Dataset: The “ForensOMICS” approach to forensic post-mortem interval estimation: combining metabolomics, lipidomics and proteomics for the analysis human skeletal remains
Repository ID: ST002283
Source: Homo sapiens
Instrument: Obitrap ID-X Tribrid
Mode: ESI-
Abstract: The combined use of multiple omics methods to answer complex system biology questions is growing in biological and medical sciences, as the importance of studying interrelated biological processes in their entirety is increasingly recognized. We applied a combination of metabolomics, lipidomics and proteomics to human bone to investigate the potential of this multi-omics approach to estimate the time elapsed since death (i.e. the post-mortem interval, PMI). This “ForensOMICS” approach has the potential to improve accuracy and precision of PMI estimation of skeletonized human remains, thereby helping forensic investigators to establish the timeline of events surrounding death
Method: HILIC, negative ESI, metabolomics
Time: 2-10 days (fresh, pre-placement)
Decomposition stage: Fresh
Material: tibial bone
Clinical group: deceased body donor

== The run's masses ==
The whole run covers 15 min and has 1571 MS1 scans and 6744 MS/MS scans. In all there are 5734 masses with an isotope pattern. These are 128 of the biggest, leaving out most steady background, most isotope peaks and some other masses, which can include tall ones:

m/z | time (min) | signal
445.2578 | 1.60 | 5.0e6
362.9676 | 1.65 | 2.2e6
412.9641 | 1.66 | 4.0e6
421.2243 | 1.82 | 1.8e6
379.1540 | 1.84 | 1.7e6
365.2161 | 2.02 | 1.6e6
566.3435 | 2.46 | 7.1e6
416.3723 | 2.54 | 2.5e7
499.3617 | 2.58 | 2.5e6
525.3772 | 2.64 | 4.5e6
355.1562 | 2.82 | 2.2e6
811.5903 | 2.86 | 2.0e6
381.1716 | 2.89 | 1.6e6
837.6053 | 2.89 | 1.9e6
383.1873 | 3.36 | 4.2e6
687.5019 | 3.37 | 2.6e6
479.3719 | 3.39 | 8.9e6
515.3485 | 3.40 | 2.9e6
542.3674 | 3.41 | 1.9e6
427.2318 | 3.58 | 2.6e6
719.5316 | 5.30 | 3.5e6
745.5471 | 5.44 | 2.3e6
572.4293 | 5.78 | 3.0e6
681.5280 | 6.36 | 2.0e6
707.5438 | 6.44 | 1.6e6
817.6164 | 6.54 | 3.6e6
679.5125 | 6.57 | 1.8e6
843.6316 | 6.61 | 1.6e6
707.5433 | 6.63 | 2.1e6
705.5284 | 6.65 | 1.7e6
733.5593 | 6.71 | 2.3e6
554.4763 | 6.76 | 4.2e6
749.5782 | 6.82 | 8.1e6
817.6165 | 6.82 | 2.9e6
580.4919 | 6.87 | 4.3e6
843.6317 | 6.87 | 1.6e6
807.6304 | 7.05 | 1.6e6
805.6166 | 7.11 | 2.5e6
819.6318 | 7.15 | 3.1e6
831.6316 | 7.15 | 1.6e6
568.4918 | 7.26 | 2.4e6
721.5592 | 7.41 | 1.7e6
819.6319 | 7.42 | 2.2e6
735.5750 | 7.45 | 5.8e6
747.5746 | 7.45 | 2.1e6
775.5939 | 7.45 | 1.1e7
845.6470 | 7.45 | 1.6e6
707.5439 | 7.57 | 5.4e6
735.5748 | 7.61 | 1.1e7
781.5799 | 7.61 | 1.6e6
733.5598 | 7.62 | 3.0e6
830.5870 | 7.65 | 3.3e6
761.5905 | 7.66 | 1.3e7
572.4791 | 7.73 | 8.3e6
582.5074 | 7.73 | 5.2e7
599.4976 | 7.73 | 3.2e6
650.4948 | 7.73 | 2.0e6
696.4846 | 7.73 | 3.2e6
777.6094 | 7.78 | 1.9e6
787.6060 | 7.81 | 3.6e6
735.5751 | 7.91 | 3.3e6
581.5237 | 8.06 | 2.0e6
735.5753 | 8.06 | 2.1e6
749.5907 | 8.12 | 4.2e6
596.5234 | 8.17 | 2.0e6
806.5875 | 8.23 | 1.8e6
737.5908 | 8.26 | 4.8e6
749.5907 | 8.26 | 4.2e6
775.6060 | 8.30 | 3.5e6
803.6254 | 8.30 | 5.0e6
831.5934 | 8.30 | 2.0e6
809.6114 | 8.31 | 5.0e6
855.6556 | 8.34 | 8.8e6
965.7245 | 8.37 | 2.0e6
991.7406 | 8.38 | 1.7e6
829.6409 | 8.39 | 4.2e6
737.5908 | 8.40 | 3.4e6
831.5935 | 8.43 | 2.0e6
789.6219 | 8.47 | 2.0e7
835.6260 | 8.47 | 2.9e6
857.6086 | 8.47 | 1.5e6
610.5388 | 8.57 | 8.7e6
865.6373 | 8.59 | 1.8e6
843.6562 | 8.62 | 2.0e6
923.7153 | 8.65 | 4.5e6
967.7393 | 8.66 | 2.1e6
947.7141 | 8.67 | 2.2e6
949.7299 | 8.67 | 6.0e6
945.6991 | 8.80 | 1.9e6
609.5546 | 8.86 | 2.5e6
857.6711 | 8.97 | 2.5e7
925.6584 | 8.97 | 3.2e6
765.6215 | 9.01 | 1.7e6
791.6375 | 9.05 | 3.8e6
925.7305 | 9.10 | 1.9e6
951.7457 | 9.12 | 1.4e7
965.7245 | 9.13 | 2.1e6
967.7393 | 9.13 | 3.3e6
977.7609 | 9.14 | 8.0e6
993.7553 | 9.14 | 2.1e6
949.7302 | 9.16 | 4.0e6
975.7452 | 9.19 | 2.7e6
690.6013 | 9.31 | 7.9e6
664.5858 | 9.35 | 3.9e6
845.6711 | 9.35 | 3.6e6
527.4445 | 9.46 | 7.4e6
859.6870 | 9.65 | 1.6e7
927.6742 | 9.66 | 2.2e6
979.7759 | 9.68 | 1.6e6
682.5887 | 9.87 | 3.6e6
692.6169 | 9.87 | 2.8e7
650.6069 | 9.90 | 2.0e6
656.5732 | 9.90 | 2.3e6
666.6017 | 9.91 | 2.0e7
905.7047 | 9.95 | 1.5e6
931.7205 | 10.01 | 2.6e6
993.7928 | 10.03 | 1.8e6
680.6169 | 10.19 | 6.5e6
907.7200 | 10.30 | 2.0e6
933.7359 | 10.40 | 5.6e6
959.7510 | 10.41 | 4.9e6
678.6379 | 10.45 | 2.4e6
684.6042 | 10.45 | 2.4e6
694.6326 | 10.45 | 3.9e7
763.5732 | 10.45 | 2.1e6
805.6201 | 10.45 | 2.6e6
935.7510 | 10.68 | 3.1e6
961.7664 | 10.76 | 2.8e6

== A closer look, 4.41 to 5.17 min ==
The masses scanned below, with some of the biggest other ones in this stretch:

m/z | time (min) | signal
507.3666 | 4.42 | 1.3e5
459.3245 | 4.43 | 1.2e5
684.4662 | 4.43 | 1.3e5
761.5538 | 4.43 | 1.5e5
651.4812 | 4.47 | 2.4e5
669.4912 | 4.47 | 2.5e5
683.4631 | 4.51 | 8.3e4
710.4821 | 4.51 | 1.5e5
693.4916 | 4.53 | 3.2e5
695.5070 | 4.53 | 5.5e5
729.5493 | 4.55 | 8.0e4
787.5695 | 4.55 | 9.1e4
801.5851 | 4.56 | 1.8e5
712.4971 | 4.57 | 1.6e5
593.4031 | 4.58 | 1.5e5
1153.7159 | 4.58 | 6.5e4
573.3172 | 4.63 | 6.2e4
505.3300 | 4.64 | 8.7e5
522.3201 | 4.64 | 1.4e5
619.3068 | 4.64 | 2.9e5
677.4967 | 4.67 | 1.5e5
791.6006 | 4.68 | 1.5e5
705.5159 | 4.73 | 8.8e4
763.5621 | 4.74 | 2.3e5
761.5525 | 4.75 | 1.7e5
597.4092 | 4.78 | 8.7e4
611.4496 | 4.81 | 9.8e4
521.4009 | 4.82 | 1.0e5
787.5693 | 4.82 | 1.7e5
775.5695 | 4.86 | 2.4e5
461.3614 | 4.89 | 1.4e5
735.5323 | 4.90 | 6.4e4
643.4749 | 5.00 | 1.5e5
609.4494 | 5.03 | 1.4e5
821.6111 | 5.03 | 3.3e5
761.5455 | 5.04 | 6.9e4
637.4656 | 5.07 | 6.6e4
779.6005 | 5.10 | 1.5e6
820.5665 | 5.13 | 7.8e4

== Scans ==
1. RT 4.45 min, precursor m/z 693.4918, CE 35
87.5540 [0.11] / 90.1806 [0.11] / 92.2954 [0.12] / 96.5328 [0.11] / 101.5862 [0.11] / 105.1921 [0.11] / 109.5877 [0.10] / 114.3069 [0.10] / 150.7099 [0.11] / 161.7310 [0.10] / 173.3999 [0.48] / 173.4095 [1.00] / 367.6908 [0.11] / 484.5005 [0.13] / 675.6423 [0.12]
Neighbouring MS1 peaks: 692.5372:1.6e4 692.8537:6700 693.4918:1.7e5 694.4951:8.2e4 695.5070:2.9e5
Ion formula probably C38H68F3O7-. Another ion of the same compound would help confirm this. Much of the strong signal is not assigned to this ion.

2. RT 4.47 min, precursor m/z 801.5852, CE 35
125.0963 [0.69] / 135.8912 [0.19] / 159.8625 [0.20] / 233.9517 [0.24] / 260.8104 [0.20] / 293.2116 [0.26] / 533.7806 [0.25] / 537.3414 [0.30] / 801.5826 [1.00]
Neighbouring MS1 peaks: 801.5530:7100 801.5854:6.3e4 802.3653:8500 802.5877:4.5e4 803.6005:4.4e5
Ion formula probably C48H81O9-. Another ion of the same compound would help confirm this. Confidence 0.80.
Peak assignments:
125.0963 = C8H13O-
293.2116 = C18H29O3-
537.3414 = C30H49O8-
801.5826 = precursor

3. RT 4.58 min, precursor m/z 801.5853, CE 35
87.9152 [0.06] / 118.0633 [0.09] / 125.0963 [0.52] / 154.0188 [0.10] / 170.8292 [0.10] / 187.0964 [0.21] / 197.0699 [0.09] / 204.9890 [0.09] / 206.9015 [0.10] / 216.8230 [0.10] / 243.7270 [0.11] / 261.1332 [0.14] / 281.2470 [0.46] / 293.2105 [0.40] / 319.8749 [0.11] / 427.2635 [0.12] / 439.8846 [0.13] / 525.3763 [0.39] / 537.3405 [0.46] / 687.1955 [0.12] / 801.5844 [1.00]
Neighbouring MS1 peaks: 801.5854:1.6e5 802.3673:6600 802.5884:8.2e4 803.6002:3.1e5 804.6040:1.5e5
Ion formula probably C48H81O9-.
Peak assignments:
125.0963 = C8H13O-
187.0964 = C9H15O4-
261.1332 = C12H21O6-
281.2470 = C18H33O2-
293.2105 = C18H29O3-
427.2635 = C30H35O2-
525.3763 = C30H53O7-
537.3405 = C30H49O8-
801.5844 = precursor

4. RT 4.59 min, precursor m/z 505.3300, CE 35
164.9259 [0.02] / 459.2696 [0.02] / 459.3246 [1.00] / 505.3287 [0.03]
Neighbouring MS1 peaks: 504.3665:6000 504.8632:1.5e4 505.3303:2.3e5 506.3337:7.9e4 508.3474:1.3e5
The ion is C33H45O4-. This scan alone may not settle the call. Confidence 0.94.
Peak assignments:
459.3246 = C32H43O2- (loss of CH2O2)
505.3287 = precursor

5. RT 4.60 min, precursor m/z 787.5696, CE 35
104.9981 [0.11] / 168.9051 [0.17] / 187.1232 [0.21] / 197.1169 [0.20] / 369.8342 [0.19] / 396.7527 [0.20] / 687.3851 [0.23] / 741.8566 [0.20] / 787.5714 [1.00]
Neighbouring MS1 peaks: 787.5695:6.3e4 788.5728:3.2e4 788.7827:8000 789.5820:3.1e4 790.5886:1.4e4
Ion formula probably C45H80NaO9-. Another ion of the same compound would help confirm this.

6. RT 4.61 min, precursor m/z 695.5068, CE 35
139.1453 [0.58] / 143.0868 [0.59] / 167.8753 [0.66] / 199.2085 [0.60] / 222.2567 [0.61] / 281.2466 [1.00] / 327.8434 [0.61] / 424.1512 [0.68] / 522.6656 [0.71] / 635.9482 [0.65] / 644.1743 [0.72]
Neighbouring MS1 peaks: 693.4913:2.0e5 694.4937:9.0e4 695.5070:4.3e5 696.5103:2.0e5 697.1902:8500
Ion formula probably C38H70F3O7-. Another ion of the same compound would help confirm this. Much of the strong signal is not assigned to this ion.

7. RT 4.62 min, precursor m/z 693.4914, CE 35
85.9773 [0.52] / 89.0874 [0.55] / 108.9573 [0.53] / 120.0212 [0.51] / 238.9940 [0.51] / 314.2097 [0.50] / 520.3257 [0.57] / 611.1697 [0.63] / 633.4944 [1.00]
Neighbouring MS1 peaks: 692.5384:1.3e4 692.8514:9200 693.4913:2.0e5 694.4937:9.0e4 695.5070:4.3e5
Ion formula probably C38H68F3O7-. Another ion of the same compound would help confirm this.

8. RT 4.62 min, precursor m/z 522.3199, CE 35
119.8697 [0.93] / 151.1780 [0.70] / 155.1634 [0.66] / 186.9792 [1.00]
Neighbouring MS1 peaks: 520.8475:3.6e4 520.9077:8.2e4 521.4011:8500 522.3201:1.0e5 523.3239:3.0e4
Comes out with scan 4, and the two masses fit one molecule, C32H44O2, as [M+HCOO]- there and [M+NO3]- here. Going by this scan only: Ion formula probably C25H49NO8P-.

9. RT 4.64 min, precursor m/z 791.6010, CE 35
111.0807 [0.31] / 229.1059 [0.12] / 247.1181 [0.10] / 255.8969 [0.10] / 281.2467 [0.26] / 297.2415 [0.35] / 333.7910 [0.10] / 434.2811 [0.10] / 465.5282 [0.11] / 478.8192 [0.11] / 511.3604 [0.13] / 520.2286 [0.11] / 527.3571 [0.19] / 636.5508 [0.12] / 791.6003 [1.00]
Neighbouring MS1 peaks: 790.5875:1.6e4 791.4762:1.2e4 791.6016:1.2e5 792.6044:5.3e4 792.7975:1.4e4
Ion formula probably C47H83O9-. Confidence 0.77.
Peak assignments:
111.0807 = C7H11O-
229.1059 = C11H17O5-
247.1181 = C11H19O6-
281.2467 = C18H33O2-
297.2415 = C18H33O3-
511.3604 = C29H51O7-
527.3571 = C29H51O8-
791.6003 = precursor

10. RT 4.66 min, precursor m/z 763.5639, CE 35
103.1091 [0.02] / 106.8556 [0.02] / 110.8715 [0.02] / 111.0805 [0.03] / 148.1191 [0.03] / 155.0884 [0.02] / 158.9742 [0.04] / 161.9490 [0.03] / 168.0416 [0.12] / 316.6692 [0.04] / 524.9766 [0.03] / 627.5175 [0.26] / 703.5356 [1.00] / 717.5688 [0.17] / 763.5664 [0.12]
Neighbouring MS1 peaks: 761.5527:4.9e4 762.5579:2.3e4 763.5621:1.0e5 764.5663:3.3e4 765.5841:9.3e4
Probably SM 34:1;O3, C39H79N2O7P, as [M+HCOO]-. This scan alone may not settle the call. Confidence 0.70.
Peak assignments:
168.0416 = C4H11NO4P-
703.5356 = C38H76N2O7P- (loss of C2H4O2)
763.5664 = precursor

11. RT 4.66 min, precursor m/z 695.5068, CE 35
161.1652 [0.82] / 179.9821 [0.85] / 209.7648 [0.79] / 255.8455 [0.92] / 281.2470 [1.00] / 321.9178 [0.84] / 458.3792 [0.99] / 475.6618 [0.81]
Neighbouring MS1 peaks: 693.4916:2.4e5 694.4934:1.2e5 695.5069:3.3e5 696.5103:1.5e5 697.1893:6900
Reads as inorganic or metal-containing ion. Confidence 0.65.

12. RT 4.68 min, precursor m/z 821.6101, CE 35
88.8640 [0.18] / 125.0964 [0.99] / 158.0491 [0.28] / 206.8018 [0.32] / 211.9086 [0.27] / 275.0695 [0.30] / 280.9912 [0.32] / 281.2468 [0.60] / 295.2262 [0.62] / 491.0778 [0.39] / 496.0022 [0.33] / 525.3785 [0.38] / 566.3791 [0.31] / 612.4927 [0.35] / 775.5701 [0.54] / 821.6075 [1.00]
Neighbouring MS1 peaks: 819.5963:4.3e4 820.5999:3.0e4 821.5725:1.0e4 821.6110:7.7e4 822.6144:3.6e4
Ion formula probably C48H85O10-.
Peak assignments:
125.0964 = C8H13O-
275.0695 = C18H11O3-
281.2468 = C18H33O2-
295.2262 = C18H31O3-
525.3785 = C30H53O7-
775.5701 = C46H79O9- (loss of C2H6O)
821.6075 = precursor

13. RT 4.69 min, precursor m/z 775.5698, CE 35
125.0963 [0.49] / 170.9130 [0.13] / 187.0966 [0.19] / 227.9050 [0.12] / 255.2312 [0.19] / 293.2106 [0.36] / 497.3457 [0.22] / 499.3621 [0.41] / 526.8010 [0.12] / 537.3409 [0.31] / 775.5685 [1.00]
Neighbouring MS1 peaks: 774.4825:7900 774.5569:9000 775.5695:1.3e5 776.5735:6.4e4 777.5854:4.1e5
Ion C46H79O9-, likely [M-H]- of C46H80O9; structure open. Confidence 0.84.
Peak assignments:
125.0963 = C8H13O-
187.0966 = C9H15O4-
255.2312 = C16H31O2-
293.2106 = C18H29O3-
497.3457 = C28H49O7-
499.3621 = C28H51O7-
537.3409 = C30H49O8-
775.5685 = precursor

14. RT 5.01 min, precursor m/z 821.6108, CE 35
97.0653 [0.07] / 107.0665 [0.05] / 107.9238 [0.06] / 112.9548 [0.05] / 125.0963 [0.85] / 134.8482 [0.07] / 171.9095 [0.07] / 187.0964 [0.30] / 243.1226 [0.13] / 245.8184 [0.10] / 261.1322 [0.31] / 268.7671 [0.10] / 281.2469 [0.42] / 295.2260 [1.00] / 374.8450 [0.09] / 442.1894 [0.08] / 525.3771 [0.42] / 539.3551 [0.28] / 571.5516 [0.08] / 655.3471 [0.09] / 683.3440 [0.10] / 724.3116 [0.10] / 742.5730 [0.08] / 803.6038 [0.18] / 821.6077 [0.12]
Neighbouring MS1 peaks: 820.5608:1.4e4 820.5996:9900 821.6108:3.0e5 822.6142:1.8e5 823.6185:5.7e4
The ion is C48H85O10-. Confidence 0.91.
Peak assignments:
97.0653 = C6H9O-
125.0963 = C8H13O-
187.0964 = C9H15O4-
243.1226 = C12H19O5-
261.1322 = C12H21O6-
281.2469 = C18H33O2-
295.2260 = C18H31O3-
525.3771 = C30H53O7-
539.3551 = C30H51O8-
803.6038 = C48H83O9- (loss of H2O)
821.6077 = precursor

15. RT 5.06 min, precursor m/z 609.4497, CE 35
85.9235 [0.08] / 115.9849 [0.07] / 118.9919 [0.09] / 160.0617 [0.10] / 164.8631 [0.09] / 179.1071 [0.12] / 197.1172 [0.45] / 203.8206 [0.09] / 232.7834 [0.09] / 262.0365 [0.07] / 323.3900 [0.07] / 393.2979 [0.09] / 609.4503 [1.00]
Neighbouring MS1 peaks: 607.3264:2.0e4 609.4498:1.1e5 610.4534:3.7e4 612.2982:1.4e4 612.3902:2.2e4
Candidate ion formulas, none certain: C34H61N2O7- 0.09.

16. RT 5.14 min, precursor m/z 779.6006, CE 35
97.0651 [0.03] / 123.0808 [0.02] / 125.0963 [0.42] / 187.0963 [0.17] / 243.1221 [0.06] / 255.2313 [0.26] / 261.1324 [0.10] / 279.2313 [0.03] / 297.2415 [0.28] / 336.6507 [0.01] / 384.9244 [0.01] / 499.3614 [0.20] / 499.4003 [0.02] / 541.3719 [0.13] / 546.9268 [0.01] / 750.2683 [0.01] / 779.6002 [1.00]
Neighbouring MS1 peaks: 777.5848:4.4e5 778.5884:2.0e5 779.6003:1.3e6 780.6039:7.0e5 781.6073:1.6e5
Ion C46H83O9-, likely [M-H]- of C46H84O9; structure open. Confidence 0.98.
Peak assignments:
97.0651 = C6H9O-
123.0808 = C8H11O-
125.0963 = C8H13O-
187.0963 = C9H15O4-
243.1221 = C12H19O5-
255.2313 = C16H31O2-
261.1324 = C12H21O6-
279.2313 = C18H31O2-
297.2415 = C18H33O3-
499.3614 = C28H51O7-
541.3719 = C30H53O8-
779.6002 = precursor

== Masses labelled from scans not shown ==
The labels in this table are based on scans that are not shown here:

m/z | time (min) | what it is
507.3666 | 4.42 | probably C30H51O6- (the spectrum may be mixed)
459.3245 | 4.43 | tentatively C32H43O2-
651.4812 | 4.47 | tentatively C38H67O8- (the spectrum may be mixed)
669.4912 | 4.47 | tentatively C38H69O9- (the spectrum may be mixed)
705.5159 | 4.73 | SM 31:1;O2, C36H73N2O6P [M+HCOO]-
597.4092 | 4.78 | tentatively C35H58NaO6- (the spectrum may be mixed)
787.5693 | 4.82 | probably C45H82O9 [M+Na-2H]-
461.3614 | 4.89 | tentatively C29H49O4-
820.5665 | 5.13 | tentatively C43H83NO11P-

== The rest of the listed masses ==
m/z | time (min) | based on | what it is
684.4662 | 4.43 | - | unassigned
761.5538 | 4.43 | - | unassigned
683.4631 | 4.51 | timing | probably [M+Cl]- of the molecule that gives 693.4916 (tentatively C37H67F3O5)
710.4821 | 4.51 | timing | probably [M+NO3]- of the molecule that gives 693.4916 (tentatively C37H67F3O5)
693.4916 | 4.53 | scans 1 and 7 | tentatively C38H68F3O7- (the spectrum may be mixed), which with 683.4631 and 710.4821 fits [M+HCOO]- of C37H67F3O5
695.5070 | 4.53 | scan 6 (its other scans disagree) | tentatively C38H70F3O7- (the spectrum may be mixed)
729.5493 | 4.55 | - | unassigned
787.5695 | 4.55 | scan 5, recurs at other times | tentatively C45H80NaO9- (perhaps background, or a peak's tail)
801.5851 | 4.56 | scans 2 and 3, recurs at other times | tentatively C48H81O9- (perhaps background, or a peak's tail)
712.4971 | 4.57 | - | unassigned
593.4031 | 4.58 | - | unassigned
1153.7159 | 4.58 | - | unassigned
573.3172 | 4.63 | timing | probably [M+HCOO+HCOONa]- of the molecule that gives 505.3300 (C32H44O2)
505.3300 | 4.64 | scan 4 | probably C33H45O4-, which with 573.3172 fits [M+HCOO]- of C32H44O2
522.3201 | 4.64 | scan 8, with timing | tentatively C25H49NO8P-, though it may just be [M+NO3]- of the molecule that gives 505.3300 (C32H44O2)
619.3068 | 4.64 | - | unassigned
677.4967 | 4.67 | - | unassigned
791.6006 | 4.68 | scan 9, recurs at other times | tentatively C47H83O9- (perhaps background, or a peak's tail)
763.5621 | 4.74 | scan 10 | likely SM 34:1;O3, C39H79N2O7P [M+HCOO]-
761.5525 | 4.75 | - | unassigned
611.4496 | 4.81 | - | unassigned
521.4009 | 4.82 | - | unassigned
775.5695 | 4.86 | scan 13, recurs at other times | probably C46H80O9 [M-H]- (perhaps background, or a peak's tail)
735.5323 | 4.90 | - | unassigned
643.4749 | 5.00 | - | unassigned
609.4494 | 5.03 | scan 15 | unassigned
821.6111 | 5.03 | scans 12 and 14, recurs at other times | tentatively C48H85O10- (perhaps background, or a peak's tail)
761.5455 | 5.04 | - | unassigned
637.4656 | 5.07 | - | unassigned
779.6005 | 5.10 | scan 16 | probably C46H84O9 [M-H]-

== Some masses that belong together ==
- At 4.53 min, 3 masses probably come from one molecule, C37H67F3O5: 693.4916 [M+HCOO]-, 683.4631 [M+Cl]- and 710.4821 [M+NO3]-.
- At 4.64 min, 2 masses probably come from one molecule, C32H44O2: 505.3300 [M+HCOO]- and 573.3172 [M+HCOO+HCOONa]-.